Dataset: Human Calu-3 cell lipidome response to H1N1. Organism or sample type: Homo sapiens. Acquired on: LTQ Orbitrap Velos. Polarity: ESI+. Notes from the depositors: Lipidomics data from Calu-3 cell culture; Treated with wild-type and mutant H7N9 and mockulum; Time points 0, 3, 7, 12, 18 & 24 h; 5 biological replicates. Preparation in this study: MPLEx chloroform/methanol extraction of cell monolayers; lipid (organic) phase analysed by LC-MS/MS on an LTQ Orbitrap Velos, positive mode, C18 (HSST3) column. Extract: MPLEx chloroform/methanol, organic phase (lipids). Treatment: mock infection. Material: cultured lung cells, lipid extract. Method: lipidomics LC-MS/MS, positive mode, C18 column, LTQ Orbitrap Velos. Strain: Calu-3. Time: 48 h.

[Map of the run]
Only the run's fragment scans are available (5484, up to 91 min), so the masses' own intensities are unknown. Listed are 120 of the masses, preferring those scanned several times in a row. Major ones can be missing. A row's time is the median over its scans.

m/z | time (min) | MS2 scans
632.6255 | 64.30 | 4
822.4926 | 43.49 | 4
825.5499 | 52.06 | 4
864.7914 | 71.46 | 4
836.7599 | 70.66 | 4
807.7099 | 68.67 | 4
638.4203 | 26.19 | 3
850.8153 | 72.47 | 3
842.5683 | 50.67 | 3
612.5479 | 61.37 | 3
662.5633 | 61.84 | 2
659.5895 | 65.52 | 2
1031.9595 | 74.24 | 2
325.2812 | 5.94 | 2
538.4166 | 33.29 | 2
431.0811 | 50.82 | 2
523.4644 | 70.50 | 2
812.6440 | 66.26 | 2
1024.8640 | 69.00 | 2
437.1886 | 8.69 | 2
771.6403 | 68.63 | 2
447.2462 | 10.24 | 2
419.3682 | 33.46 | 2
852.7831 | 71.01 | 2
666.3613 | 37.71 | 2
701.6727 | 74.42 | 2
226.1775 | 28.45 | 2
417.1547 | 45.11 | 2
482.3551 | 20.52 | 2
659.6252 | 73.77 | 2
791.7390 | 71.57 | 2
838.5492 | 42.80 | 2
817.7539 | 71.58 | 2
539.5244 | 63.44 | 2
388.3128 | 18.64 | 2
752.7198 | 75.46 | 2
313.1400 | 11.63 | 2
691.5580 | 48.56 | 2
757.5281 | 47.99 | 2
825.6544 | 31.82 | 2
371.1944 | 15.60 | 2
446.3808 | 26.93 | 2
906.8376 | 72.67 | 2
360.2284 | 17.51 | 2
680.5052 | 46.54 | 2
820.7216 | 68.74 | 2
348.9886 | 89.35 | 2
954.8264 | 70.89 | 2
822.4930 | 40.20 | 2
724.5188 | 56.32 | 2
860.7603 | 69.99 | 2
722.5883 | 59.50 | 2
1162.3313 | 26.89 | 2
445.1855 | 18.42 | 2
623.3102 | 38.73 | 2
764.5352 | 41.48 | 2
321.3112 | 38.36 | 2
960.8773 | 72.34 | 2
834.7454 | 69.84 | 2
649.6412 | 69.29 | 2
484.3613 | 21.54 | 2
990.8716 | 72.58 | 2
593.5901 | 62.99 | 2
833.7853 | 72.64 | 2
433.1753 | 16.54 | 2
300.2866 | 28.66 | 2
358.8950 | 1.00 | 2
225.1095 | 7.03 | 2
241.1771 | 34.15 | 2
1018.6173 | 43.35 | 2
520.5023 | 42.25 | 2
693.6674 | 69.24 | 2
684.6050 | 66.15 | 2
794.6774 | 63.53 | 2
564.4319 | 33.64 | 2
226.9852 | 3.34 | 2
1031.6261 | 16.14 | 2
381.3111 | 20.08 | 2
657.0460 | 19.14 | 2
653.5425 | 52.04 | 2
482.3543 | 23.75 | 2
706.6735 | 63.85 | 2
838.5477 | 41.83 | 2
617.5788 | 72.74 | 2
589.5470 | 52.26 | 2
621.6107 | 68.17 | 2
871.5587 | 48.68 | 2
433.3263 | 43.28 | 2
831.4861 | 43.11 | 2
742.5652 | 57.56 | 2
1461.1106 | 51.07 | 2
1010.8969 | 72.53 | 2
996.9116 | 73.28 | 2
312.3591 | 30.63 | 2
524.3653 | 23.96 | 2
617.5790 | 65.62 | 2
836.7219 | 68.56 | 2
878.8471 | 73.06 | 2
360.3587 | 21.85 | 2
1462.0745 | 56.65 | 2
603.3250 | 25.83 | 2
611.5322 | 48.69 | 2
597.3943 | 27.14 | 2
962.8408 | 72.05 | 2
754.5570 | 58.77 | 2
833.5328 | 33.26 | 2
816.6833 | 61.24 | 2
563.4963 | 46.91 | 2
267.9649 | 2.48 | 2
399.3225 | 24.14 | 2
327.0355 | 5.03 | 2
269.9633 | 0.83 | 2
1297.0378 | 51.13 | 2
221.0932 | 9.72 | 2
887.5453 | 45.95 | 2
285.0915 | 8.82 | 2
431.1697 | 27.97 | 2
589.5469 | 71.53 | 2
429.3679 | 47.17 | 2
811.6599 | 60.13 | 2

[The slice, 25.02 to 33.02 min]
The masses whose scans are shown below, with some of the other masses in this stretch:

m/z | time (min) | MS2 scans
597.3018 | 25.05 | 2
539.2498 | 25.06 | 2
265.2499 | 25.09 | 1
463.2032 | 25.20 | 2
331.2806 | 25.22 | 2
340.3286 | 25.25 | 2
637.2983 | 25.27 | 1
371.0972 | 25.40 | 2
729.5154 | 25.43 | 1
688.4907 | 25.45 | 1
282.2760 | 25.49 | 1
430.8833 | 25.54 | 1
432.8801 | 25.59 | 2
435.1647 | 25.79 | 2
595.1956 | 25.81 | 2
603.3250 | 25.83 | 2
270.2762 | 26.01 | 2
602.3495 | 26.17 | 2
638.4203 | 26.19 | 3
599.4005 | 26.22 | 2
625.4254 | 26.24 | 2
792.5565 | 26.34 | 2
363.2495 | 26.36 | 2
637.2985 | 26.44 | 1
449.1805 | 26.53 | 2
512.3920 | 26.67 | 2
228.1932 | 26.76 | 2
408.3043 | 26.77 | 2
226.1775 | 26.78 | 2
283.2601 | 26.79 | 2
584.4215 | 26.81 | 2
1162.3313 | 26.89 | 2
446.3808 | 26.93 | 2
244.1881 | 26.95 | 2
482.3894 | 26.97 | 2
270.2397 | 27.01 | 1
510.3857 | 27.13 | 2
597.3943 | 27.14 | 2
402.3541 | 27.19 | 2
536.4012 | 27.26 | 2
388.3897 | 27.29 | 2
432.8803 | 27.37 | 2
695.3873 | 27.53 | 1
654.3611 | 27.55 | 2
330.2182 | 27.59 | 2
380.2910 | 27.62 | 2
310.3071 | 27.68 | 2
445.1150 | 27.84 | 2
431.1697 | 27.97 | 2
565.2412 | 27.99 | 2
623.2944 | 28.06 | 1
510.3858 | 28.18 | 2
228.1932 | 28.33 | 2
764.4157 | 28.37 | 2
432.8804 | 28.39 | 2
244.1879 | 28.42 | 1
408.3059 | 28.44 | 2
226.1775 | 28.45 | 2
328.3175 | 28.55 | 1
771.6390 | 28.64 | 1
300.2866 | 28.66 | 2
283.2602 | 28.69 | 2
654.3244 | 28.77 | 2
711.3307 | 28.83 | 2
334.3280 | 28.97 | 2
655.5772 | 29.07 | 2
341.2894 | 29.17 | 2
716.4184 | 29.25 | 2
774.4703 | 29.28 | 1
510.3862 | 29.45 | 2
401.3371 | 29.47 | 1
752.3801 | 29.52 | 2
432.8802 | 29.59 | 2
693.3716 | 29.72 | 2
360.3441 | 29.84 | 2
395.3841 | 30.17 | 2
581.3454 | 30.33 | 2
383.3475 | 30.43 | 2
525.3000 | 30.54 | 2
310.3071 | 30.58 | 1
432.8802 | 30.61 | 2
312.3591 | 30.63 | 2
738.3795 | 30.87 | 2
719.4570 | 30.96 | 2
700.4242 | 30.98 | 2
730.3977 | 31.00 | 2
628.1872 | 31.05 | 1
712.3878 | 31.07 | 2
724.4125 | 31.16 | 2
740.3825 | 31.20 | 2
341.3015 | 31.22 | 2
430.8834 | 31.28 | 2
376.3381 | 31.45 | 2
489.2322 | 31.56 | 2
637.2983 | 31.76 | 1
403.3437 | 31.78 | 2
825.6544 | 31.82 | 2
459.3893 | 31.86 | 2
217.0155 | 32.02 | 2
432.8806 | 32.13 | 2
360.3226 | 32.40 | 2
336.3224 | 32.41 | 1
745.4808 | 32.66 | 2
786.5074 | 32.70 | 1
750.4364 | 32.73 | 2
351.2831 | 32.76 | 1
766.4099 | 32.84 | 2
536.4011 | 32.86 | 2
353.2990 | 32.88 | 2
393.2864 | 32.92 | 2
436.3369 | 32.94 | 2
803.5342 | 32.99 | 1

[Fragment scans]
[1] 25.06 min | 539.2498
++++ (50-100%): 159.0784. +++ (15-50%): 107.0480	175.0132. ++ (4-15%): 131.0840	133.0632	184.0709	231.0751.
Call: Likely Siponimod, CCc1cc(C(C)=NOCc2ccc(C3CCCCC3)c(C(F)(F)F)c2)ccc1CN1CC(C(=O)O)C1 (C29H35F3N2O3, [M+Na]+). Confidence 0.89. Likely class: Benzene and substituted derivatives. A better scan would help confirm this.
Possible structures for C29H35F3N2O3 [M+Na]+ (probability):
- Siponimod, CCc1cc(C(C)=NOCc2ccc(C3CCCCC3)c(C(F)(F)F)c2)ccc1CN1CC(C(=O)O)C1: 89%
- something else: 11%
Assigned peaks:
- 133.0632 C7H10NaO+

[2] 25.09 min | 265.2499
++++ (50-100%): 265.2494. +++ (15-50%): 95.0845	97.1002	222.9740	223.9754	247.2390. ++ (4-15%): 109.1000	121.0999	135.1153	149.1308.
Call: Losses from the precursor: H2O to 247.2390.

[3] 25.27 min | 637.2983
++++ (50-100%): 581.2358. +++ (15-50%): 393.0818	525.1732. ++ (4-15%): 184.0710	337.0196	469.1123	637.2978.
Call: Losses from the precursor: C4H8 to 581.2358. Tentative formulas, best first: C34H46NaO10+ 0.39.

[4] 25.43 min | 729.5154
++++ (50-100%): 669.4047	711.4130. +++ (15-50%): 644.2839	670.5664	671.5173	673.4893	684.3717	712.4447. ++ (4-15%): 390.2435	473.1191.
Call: Best ion formula, uncertain: C39H74N2O8P+. This ion alone may not settle the call. Some main peaks are unassigned, so the spectrum may be mixed.

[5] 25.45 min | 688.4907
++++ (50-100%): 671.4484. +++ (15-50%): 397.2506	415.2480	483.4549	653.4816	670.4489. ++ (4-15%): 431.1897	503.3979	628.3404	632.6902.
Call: Best ion formula, uncertain: C37H71NO8P+. A better scan would help confirm this.

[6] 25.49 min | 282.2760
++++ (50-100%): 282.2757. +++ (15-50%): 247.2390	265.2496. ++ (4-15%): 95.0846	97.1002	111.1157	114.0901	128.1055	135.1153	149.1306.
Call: Losses from the precursor: NH3 to 265.2496, H2O + NH3 to 247.2390.

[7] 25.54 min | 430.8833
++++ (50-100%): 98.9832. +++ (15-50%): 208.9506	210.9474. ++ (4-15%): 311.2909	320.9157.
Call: Reads as inorganic or metal-containing ion. Confidence 0.80.

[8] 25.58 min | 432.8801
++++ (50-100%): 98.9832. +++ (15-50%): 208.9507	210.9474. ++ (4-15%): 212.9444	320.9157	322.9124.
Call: Reads as inorganic or metal-containing ion. Confidence 0.80.

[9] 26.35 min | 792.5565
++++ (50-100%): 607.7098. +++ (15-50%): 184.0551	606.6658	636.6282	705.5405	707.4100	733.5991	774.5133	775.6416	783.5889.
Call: Best ion formula, uncertain: C45H79NO8P+. A better scan would help confirm this. Some main peaks are unassigned, so the spectrum may be mixed.

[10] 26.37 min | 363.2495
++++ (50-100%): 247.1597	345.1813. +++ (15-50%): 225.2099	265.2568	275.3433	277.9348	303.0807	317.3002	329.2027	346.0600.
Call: Best ion formula, uncertain: C20H36NaO4+. A better scan would help confirm this. Some main peaks are unassigned, so the spectrum may be mixed.

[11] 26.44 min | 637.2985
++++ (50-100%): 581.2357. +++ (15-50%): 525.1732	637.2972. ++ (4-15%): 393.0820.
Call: Losses from the precursor: C4H8 to 581.2357. Tentative formulas, best first: C34H46NaO10+ 0.49; C36H45O10+ 0.09.

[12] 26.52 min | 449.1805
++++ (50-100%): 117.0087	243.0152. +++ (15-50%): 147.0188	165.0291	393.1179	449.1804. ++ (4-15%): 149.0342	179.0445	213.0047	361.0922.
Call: Losses from the precursor: C4H8 to 393.1179.

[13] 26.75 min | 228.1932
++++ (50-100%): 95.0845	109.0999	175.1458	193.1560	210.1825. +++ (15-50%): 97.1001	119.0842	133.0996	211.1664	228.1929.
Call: Losses from the precursor: NH3 to 211.1664, H2O to 210.1825, H2O + NH3 to 193.1560.

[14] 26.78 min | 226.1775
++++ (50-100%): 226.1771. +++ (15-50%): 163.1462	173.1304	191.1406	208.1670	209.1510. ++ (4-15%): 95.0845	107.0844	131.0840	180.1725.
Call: Losses from the precursor: NH3 to 209.1510, H2O to 208.1670, H2O + NH3 to 191.1406, CH2O2 to 180.1725.

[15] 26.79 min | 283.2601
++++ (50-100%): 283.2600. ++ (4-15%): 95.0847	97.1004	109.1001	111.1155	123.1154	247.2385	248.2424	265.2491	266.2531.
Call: Losses from the precursor: H2O to 265.2491, 2 H2O to 247.2385.

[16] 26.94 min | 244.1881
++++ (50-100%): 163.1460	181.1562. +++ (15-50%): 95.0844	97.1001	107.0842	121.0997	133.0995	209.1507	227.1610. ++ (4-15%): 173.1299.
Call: Losses from the precursor: NH3 to 227.1610, H2O + NH3 to 209.1507.

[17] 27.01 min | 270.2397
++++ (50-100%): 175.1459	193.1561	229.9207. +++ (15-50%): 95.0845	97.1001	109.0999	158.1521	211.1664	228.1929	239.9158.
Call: Losses from the precursor: C3H6 to 228.1929, C3H9N to 211.1664.

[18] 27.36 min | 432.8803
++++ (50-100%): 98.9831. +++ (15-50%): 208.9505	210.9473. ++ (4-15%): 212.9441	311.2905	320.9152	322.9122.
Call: Reads as inorganic or metal-containing ion. Confidence 0.80.

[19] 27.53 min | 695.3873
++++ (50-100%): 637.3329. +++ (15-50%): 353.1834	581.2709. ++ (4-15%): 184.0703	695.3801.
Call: Tentative formulas, best first: C37H56N2NaO9+ 0.12.

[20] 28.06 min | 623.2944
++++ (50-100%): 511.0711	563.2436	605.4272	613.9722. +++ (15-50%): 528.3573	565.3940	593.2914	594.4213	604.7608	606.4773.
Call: Best ion formula, uncertain: C32H44N2NaO9+.

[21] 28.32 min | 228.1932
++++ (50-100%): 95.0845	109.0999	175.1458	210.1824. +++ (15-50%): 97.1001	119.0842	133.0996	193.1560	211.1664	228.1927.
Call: Losses from the precursor: NH3 to 211.1664, H2O to 210.1824, H2O + NH3 to 193.1560.

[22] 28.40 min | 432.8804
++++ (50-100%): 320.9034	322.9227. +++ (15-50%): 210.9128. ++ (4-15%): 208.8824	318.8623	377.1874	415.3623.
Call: Reads as inorganic or metal-containing ion. A better scan would help confirm this. Confidence 0.77.

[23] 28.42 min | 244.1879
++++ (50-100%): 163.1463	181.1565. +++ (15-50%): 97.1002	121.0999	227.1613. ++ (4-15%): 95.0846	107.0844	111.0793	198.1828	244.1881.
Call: Losses from the precursor: NH3 to 227.1613, CH2O2 to 198.1828.

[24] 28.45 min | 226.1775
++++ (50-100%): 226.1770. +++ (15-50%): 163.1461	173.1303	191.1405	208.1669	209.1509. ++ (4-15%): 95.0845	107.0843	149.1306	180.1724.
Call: Losses from the precursor: NH3 to 209.1509, H2O to 208.1669, H2O + NH3 to 191.1405, CH2O2 to 180.1724. Tentative formulas, best first: C11H25NNaO2+ 0.20.

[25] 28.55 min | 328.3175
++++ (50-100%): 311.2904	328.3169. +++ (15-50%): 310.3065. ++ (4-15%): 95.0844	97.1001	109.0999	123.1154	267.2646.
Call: Losses from the precursor: NH3 to 311.2904, H2O to 310.3065.

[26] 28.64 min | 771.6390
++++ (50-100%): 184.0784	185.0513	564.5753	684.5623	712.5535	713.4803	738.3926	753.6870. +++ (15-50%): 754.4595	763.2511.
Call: Best ion formula, uncertain: C44H88N2O6P+.

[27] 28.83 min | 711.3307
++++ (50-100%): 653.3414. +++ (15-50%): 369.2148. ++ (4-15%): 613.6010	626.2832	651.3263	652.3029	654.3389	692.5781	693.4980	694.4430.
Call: Tentative formulas, best first: C32H52N2NaO14+ 0.10.

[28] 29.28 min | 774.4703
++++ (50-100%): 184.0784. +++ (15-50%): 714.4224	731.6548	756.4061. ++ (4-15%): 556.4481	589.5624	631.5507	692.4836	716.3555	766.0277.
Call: Best ion formula, uncertain: C43H69NO9P+. Some main peaks are unassigned, so the spectrum may be mixed.

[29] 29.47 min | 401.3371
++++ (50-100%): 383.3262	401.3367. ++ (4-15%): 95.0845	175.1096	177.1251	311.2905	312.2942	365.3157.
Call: Losses from the precursor: H2O to 383.3262. Tentative formulas, best first: C22H45N2O4+ 0.85. Top candidate: [M+H]+ of C22H44N2O4. Assuming C22H45N2O4+: peaks explained: 383.3262 C22H43N2O3+, 365.3157 C22H41N2O2+.

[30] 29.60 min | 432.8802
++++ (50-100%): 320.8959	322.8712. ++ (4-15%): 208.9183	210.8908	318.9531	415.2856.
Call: Reads as inorganic or metal-containing ion. A better scan would help confirm this. Confidence 0.78.

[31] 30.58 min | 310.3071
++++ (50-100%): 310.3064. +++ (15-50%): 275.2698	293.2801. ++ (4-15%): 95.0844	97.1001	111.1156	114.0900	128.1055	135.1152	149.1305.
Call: Losses from the precursor: NH3 to 293.2801, H2O + NH3 to 275.2698.

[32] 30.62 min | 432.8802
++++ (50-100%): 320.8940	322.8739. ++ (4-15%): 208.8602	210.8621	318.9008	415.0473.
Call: Reads as inorganic or metal-containing ion. A better scan would help confirm this. Confidence 0.78.

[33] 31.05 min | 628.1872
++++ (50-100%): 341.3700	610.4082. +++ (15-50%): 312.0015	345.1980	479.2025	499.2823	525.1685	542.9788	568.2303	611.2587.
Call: Best ion formula, uncertain: C27H34NO16+. A better scan would help confirm this.

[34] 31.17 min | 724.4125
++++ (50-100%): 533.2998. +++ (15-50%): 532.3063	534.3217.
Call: No annotation.

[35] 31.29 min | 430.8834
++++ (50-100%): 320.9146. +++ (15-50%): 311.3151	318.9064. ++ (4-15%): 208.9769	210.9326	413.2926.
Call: Reads as inorganic or metal-containing ion. A better scan would help confirm this. Confidence 0.78.

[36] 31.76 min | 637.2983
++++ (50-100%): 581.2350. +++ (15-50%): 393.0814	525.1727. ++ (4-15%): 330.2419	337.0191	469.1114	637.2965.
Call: Losses from the precursor: C4H8 to 581.2350. Tentative formulas, best first: C34H46NaO10+ 0.38.

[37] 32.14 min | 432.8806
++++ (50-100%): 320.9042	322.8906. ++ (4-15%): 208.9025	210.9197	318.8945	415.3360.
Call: Reads as inorganic or metal-containing ion. A better scan would help confirm this. Confidence 0.78.

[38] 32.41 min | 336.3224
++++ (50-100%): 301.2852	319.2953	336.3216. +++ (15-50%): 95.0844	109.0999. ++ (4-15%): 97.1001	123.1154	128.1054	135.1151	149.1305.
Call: Losses from the precursor: NH3 to 319.2953, H2O + NH3 to 301.2852.

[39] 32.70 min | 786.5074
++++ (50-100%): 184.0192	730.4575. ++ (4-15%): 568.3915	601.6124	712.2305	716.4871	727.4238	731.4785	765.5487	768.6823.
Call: Best ion formula, uncertain: C45H73NO8P+. This ion alone may not settle the call.

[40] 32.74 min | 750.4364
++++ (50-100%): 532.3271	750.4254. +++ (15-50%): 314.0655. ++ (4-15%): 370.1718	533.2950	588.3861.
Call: Tentative formulas, best first: C47H60NO7+ 0.29.

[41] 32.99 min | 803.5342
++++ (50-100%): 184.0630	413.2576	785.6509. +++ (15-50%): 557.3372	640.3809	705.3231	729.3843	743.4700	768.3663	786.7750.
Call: Best ion formula, uncertain: C45H76N2O8P+. A better scan would help confirm this.

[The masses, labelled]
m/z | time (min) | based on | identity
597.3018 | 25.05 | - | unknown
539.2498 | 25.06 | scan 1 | likely Siponimod, C29H35F3N2O3 [M+Na]+
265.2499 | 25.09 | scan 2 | unknown
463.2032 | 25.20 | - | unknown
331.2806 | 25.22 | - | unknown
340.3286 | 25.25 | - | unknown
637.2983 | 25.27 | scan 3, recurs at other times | unknown (perhaps background, or a peak's tail)
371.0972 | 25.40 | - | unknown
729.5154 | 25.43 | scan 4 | tentatively C39H74N2O8P+ (the spectrum may be mixed)
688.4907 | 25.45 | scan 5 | tentatively C37H71NO8P+
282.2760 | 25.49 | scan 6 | unknown
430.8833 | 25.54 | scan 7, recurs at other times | probably an inorganic or metal-containing ion (perhaps background, or a peak's tail)
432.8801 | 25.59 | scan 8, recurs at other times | probably an inorganic or metal-containing ion (perhaps background, or a peak's tail)
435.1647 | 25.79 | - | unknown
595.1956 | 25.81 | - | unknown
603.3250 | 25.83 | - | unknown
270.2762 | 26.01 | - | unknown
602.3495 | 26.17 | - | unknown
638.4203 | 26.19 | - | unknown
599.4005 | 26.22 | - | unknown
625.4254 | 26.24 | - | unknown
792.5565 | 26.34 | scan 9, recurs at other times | tentatively C45H79NO8P+ (the spectrum may be mixed) (perhaps background, or a peak's tail)
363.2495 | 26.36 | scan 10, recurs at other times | tentatively C20H36NaO4+ (the spectrum may be mixed) (perhaps background, or a peak's tail)
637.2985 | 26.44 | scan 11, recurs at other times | unknown (perhaps background, or a peak's tail)
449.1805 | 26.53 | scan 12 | unknown
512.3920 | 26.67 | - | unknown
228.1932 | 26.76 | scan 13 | unknown
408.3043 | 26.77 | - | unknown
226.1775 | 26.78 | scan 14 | unknown
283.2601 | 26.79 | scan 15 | unknown
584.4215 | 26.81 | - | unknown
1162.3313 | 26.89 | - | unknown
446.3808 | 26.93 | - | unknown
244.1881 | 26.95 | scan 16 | unknown
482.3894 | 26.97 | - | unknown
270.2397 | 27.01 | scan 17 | unknown
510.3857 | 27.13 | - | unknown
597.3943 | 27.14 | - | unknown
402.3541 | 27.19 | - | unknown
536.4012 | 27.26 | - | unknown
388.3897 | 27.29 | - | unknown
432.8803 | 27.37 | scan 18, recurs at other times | probably an inorganic or metal-containing ion (perhaps background, or a peak's tail)
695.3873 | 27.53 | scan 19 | unknown
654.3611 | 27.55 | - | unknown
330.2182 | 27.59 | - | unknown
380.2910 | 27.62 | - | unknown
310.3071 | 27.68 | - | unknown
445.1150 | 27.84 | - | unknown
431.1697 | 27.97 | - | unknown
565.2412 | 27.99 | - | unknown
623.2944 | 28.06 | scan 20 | tentatively C32H44N2NaO9+
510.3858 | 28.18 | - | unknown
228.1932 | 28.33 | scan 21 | unknown
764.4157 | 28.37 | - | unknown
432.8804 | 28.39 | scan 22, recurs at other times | probably an inorganic or metal-containing ion (perhaps background, or a peak's tail)
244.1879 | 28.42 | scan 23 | unknown
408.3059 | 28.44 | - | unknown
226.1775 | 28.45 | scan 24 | unknown
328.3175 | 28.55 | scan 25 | unknown
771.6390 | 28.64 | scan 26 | tentatively C44H88N2O6P+
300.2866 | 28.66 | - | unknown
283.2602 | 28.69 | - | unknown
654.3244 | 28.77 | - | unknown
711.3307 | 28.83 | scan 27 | unknown
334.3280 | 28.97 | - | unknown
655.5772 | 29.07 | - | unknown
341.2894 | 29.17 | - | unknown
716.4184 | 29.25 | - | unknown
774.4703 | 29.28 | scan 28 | tentatively C43H69NO9P+ (the spectrum may be mixed)
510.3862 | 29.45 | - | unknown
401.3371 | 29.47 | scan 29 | unknown
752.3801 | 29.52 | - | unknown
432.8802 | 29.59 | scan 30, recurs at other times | probably an inorganic or metal-containing ion (perhaps background, or a peak's tail)
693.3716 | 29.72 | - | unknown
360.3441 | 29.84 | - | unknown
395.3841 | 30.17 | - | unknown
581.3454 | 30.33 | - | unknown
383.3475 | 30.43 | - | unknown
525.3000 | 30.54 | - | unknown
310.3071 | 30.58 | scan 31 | unknown
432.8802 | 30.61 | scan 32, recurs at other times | probably an inorganic or metal-containing ion (perhaps background, or a peak's tail)
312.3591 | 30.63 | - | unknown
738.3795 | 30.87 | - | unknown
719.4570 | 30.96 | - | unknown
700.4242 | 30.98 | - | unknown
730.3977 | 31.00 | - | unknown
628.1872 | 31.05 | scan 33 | tentatively C27H34NO16+
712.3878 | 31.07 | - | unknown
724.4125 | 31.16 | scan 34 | unknown
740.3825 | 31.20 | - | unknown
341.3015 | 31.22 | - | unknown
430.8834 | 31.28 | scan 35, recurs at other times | probably an inorganic or metal-containing ion (perhaps background, or a peak's tail)
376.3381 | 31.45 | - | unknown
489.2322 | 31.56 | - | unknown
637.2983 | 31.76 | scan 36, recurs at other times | unknown (perhaps background, or a peak's tail)
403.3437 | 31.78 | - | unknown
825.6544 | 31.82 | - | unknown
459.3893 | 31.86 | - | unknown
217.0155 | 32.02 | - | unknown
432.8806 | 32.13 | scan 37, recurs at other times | probably an inorganic or metal-containing ion (perhaps background, or a peak's tail)
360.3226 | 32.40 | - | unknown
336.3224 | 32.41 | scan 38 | unknown
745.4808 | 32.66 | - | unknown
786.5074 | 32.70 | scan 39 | tentatively C45H73NO8P+
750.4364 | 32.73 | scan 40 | unknown
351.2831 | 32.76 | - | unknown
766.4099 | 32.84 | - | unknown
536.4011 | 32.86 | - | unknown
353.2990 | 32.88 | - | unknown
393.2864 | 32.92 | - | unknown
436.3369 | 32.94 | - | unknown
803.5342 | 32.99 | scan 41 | tentatively C45H76N2O8P+